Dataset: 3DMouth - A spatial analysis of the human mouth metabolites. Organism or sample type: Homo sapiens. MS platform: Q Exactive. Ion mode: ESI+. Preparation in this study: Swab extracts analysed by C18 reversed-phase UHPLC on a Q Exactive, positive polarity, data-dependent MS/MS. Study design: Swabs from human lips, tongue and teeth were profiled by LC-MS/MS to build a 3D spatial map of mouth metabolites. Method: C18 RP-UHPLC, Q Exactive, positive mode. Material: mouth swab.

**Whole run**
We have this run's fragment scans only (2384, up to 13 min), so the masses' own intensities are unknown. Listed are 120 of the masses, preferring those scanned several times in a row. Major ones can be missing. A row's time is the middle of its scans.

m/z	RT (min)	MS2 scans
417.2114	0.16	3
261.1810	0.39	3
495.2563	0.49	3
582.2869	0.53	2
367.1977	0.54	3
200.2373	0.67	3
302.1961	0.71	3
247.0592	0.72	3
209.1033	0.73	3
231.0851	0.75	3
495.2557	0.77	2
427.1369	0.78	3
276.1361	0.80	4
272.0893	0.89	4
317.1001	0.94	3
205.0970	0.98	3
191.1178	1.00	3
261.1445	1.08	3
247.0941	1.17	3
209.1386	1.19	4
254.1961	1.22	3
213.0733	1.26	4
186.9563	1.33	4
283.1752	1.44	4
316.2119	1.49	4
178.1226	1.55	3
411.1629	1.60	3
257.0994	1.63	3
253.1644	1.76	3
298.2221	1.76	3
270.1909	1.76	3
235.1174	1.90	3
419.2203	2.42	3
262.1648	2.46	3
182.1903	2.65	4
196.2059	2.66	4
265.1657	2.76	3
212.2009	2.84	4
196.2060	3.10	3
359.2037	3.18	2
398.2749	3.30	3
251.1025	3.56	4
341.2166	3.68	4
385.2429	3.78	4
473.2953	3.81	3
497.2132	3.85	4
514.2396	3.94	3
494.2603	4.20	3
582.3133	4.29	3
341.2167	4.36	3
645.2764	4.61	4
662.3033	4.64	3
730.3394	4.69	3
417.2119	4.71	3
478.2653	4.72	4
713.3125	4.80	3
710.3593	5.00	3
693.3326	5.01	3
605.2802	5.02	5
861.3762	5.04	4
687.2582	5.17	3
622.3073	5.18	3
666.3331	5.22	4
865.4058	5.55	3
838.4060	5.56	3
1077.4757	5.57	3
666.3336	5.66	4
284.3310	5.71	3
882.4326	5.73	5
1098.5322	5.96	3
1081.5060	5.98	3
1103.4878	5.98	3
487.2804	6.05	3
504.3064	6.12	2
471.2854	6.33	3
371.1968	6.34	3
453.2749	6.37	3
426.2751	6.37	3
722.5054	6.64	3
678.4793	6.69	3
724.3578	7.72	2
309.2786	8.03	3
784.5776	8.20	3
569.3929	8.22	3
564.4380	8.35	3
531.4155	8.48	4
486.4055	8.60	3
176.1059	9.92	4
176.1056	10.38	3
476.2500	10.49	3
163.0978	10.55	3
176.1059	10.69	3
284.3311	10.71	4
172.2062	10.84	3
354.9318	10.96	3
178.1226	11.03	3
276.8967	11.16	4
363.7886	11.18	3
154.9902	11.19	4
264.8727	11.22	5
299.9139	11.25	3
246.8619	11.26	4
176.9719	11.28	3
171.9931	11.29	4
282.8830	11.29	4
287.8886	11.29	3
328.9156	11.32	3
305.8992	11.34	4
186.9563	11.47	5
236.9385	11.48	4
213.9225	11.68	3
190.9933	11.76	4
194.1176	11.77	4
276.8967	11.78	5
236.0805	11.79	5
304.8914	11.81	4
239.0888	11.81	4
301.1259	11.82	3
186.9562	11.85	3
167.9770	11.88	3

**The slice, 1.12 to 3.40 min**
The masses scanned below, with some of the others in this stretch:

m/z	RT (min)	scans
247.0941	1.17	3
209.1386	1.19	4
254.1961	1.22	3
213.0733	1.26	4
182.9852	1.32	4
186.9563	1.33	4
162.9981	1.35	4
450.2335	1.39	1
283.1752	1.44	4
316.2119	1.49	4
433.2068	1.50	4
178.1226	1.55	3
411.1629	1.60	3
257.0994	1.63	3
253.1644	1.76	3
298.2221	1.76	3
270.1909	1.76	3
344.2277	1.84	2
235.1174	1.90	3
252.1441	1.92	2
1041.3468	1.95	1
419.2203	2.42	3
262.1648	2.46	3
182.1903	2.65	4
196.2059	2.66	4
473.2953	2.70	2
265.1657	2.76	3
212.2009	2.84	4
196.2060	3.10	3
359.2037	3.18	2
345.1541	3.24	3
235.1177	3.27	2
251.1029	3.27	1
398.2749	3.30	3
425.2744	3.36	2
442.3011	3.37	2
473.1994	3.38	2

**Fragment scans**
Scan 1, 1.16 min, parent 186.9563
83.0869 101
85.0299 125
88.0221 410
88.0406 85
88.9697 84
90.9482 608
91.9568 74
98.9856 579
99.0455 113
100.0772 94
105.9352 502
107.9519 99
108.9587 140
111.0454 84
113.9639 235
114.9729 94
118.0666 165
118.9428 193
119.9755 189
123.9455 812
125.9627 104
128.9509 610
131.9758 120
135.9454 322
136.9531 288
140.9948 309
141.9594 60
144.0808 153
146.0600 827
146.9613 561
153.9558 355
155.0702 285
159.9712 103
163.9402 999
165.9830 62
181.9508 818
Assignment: Likely inorganic or metal-containing ion.

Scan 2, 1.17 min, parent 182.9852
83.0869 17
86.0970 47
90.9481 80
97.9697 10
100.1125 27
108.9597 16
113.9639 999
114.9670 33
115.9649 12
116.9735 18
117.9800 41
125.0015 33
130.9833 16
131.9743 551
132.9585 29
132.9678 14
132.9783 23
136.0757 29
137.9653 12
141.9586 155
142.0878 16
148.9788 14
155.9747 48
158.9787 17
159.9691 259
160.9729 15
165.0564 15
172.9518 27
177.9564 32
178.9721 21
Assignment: Likely inorganic or metal-containing ion.

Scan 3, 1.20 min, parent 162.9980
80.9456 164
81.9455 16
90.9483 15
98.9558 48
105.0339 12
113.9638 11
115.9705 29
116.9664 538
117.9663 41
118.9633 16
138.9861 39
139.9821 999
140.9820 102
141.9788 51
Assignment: Likely inorganic or metal-containing ion.

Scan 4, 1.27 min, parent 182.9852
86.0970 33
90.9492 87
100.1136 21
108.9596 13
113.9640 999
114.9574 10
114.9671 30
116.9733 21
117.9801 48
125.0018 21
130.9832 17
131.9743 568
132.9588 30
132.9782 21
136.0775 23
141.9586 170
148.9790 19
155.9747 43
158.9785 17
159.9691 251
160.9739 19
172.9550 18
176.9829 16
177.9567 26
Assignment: Likely inorganic or metal-containing ion.

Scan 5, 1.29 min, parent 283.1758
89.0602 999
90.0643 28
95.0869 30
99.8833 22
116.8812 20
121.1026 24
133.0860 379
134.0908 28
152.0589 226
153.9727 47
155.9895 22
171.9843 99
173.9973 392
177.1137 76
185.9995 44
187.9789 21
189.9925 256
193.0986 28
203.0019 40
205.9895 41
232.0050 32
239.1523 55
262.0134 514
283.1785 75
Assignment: [M+H]+ of C12H26O7; best candidate, uncertain: Hexaethylene glycol, OCCOCCOCCOCCOCCOCCO. Much of the strong signal is not assigned to this ion.

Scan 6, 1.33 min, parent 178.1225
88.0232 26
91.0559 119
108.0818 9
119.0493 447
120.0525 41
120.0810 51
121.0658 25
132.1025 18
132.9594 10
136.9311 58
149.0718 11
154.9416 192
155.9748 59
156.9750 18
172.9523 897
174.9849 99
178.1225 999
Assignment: Tentative composition C11H16NO+.

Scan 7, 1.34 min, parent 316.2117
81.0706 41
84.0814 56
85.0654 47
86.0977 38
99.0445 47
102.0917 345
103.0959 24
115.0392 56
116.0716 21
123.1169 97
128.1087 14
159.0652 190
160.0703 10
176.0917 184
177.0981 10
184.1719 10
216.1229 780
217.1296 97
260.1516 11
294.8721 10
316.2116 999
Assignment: [M+H]+ of C16H29NO5; best candidate, uncertain: COC(=O)CCC(=O)OCCN1C(C)(C)CC(O)CC1(C)C.
Candidates for C16H29NO5 [M+H]+, with the chance of each: COC(=O)CCC(=O)OCCN1C(C)(C)CC(O)CC1(C)C (0.64); C=C(CC(=O)OC)OOCCN1C(C)(C)CC(O)CC1(C)C (0.06); COC(=O)CCC(=O)OCCN1C(C)(C)CCC(O)C1(C)C (0.03); something else (0.27)
Assigned peaks: 81.0706 = C6H9+; 84.0814 = C5H10N+; 85.0654 = C5H9O+; 99.0445 = C5H7O2+; 102.0917 = C5H12NO+; 115.0392 = C5H7O3+; 123.1169 = C9H15+ loss of C7H15NO5; 159.0652 = C7H11O4+ loss of C9H19NO; 176.0917 = C7H14NO4+ loss of C9H16O; 216.1229 = C10H18NO4+ loss of C6H12O; 316.2116 = C16H30NO5+ precursor

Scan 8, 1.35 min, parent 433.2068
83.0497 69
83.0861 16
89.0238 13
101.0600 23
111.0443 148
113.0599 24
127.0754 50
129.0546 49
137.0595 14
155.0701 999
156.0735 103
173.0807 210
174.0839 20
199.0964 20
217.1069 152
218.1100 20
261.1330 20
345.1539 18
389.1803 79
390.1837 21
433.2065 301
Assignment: [M+H]+ of C20H32O10; best candidate, uncertain: 1,4,7,14,17,20-hexaoxacyclohexacosane-8,13,21,26-tetrone, O=C1CCCCC(=O)OCCOCCOC(=O)CCCCC(=O)OCCOCCO1. Class: Carboxylic acids and derivatives.
Candidates for C20H32O10 [M+H]+, with the chance of each: 1,4,7,14,17,20-hexaoxacyclohexacosane-8,13,21,26-tetrone, O=C1CCCCC(=O)OCCOCCOC(=O)CCCCC(=O)OCCOCCO1 (0.67); something else (0.33)
Assigned peaks: 83.0497 = C5H7O+; 111.0443 = C6H7O2+; 127.0754 = C7H11O2+; 129.0546 = C6H9O3+; 217.1069 = C10H17O5+; 389.1803 = C18H29O9+ loss of C2H4O; 433.2065 = C20H33O10+ precursor

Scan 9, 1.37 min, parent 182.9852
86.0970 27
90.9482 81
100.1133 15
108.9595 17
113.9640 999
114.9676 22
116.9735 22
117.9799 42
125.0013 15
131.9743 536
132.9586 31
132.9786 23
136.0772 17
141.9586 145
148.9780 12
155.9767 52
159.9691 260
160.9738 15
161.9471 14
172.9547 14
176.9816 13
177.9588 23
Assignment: Likely inorganic or metal-containing ion.

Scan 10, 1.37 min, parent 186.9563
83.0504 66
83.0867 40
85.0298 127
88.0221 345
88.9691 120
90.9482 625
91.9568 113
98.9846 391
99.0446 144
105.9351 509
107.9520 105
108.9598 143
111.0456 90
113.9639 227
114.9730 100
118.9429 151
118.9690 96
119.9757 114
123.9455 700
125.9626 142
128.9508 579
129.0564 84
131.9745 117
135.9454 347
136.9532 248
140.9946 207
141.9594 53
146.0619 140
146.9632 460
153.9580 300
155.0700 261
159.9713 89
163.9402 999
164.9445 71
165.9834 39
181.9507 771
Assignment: Likely inorganic or metal-containing ion.

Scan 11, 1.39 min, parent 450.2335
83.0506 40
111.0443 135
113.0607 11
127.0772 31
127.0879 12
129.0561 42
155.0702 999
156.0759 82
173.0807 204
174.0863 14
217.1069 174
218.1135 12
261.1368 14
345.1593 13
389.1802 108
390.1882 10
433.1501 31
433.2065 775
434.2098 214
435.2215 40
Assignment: [M+NH4]+ of C20H32O10, probably 1,4,7,14,17,20-hexaoxacyclohexacosane-8,13,21,26-tetrone, O=C1CCCCC(=O)OCCOCCOC(=O)CCCCC(=O)OCCOCCO1. Class: Carboxylic acids and derivatives.
Candidates for C20H32O10 [M+NH4]+, with the chance of each: 1,4,7,14,17,20-hexaoxacyclohexacosane-8,13,21,26-tetrone, O=C1CCCCC(=O)OCCOCCOC(=O)CCCCC(=O)OCCOCCO1 (0.74); something else (0.26)
Assigned peaks: 111.0443 = C6H7O2+; 217.1069 = C10H17O5+; 389.1802 = C18H29O9+ loss of C2H7NO; 433.2065 = C20H33O10+ loss of NH3

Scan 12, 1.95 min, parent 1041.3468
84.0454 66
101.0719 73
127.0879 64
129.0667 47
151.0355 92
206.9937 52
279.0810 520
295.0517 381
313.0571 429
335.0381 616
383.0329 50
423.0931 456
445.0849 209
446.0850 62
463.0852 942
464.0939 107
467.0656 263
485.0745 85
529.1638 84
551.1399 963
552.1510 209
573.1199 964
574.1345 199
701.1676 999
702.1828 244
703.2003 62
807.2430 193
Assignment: Fragments with one fitting formula: 127.0879 C6H11N2O+, 101.0719 C4H9N2O+, 84.0454 C4H6NO+.

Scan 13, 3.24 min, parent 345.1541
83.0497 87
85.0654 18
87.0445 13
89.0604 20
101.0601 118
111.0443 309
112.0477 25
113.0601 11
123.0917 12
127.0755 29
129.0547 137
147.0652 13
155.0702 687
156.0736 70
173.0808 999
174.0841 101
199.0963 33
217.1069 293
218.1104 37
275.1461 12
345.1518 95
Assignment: Ion formula C16H25O8+; adduct and structure open.
Assigned peaks: 83.0497 = C5H7O+; 101.0601 = C5H9O2+; 111.0443 = C6H7O2+; 129.0547 = C6H9O3+; 217.1069 = C10H17O5+ loss of C6H8O3; 345.1518 = C16H25O8+ precursor

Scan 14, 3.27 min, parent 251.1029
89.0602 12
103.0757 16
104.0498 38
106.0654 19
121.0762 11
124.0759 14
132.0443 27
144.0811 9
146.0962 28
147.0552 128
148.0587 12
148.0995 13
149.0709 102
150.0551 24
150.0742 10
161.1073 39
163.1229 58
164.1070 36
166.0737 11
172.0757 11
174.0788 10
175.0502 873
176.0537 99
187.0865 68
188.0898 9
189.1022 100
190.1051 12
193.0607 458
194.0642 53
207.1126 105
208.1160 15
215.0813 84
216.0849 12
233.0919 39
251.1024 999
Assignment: Likely formula C12H14N2O4 ([M+H]+, ion C12H15N2O4+).
Assigned peaks: 104.0498 = C7H6N+ loss of C5H9NO4; 147.0552 = C8H7N2O+ loss of C4H8O3; 149.0709 = C8H9N2O+ loss of C4H6O3; 161.1073 = C10H13N2+ loss of C2H2O4; 163.1229 = C10H15N2+ loss of C2O4; 164.1070 = C10H14NO+ loss of C2HNO3; 175.0502 = C9H7N2O2+ loss of C3H8O2; 187.0865 = C11H11N2O+ loss of CH2O2 + H2O; 189.1022 = C11H13N2O+ loss of CH2O3; 193.0607 = C9H9N2O3+ loss of C3H6O; 207.1126 = C11H15N2O2+ loss of CO2; 215.0813 = C12H11N2O2+ loss of 2 H2O; 233.0919 = C12H13N2O3+ loss of H2O; 251.1024 = C12H15N2O4+ precursor

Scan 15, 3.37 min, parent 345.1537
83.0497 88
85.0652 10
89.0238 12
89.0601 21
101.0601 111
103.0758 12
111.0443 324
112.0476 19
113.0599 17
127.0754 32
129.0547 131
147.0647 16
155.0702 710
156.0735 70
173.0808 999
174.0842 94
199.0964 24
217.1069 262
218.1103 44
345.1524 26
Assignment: Ion formula C16H25O8+; adduct and structure open.
Assigned peaks: 83.0497 = C5H7O+; 101.0601 = C5H9O2+; 111.0443 = C6H7O2+; 129.0547 = C6H9O3+; 217.1069 = C10H17O5+ loss of C6H8O3; 345.1524 = C16H25O8+ precursor

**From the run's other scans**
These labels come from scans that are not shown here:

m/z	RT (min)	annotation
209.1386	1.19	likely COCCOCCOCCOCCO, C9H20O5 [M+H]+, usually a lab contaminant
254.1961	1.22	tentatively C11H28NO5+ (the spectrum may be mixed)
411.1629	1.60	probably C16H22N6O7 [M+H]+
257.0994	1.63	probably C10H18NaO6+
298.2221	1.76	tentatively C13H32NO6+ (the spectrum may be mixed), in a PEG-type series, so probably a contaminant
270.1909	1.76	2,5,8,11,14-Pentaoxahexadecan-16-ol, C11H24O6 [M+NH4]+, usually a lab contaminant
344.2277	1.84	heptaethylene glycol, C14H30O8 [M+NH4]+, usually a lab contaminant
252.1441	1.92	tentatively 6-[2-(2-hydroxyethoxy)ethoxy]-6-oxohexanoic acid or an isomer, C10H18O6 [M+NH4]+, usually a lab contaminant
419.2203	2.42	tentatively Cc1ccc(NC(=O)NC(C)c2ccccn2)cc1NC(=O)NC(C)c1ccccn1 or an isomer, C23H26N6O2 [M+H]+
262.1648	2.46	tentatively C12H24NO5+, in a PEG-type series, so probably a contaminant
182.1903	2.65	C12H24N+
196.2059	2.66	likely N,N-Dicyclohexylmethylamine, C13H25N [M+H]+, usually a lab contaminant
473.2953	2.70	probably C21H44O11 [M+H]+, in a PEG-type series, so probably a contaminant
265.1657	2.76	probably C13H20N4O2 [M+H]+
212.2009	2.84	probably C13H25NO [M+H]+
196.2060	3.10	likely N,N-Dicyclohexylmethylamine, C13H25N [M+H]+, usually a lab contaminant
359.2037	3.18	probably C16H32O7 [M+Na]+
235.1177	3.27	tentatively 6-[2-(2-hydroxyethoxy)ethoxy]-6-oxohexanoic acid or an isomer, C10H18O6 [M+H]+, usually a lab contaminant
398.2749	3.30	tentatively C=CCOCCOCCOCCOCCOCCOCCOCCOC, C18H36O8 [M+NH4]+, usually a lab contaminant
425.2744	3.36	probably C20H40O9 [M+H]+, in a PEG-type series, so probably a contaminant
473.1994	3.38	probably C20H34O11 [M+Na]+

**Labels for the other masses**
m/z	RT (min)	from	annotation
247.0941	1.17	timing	probably [M+K]+ of the molecule that gives 209.1386 (likely COCCOCCOCCOCCO), usually a lab contaminant
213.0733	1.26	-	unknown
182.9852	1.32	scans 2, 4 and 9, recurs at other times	probably an inorganic or metal-containing ion (perhaps background, or a peak's tail)
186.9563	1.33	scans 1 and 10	probably an inorganic or metal-containing ion
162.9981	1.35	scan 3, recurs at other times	probably an inorganic or metal-containing ion (perhaps background, or a peak's tail)
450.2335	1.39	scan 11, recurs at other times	likely 1,4,7,14,17,20-hexaoxacyclohexacosane-8,13,21,26-tetrone, C20H32O10 [M+NH4]+, usually a lab contaminant (perhaps background, or a peak's tail)
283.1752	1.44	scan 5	tentatively Hexaethylene glycol, C12H26O7 [M+H]+ (the spectrum may be mixed), usually a lab contaminant
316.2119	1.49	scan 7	tentatively COC(=O)CCC(=O)OCCN1C(C)(C)CC(O)CC1(C)C, C16H29NO5 [M+H]+, usually a lab contaminant
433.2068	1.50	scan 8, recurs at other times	tentatively 1,4,7,14,17,20-hexaoxacyclohexacosane-8,13,21,26-tetrone, C20H32O10 [M+H]+, usually a lab contaminant (perhaps background, or a peak's tail)
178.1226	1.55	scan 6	tentatively C11H16NO+
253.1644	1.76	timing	probably [M+H]+ of the molecule that gives 270.1909 (2,5,8,11,14-Pentaoxahexadecan-16-ol), usually a lab contaminant
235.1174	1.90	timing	probably [M+H]+ of the molecule that gives 252.1441 (C10H18O6), usually a lab contaminant
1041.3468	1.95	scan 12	unknown
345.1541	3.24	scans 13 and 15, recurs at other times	C16H25O8+ (perhaps background, or a peak's tail)
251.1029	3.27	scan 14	probably C12H14N2O4 [M+H]+
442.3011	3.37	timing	probably [M+NH4]+ of the molecule that gives 425.2744 (C20H40O9), in a PEG-type series, so probably a contaminant

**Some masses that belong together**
- At 1.19 min, 2 masses probably come from one molecule, likely COCCOCCOCCOCCO (C9H20O5), usually a lab contaminant: 209.1386 [M+H]+ and 247.0941 [M+K]+.
- At 1.76 min, 2 masses probably come from one molecule, 2,5,8,11,14-Pentaoxahexadecan-16-ol (C11H24O6), usually a lab contaminant: 270.1909 [M+NH4]+ and 253.1644 [M+H]+.
- At 1.92 min, 2 masses probably come from one molecule, tentatively 6-[2-(2-hydroxyethoxy)ethoxy]-6-oxohexanoic acid or an isomer (C10H18O6), usually a lab contaminant: 252.1441 [M+NH4]+ and 235.1174 [M+H]+.
- At 3.36 min, 2 masses probably come from one molecule, C20H40O9, in a PEG-type series, so probably a contaminant: 425.2744 [M+H]+ and 442.3011 [M+NH4]+.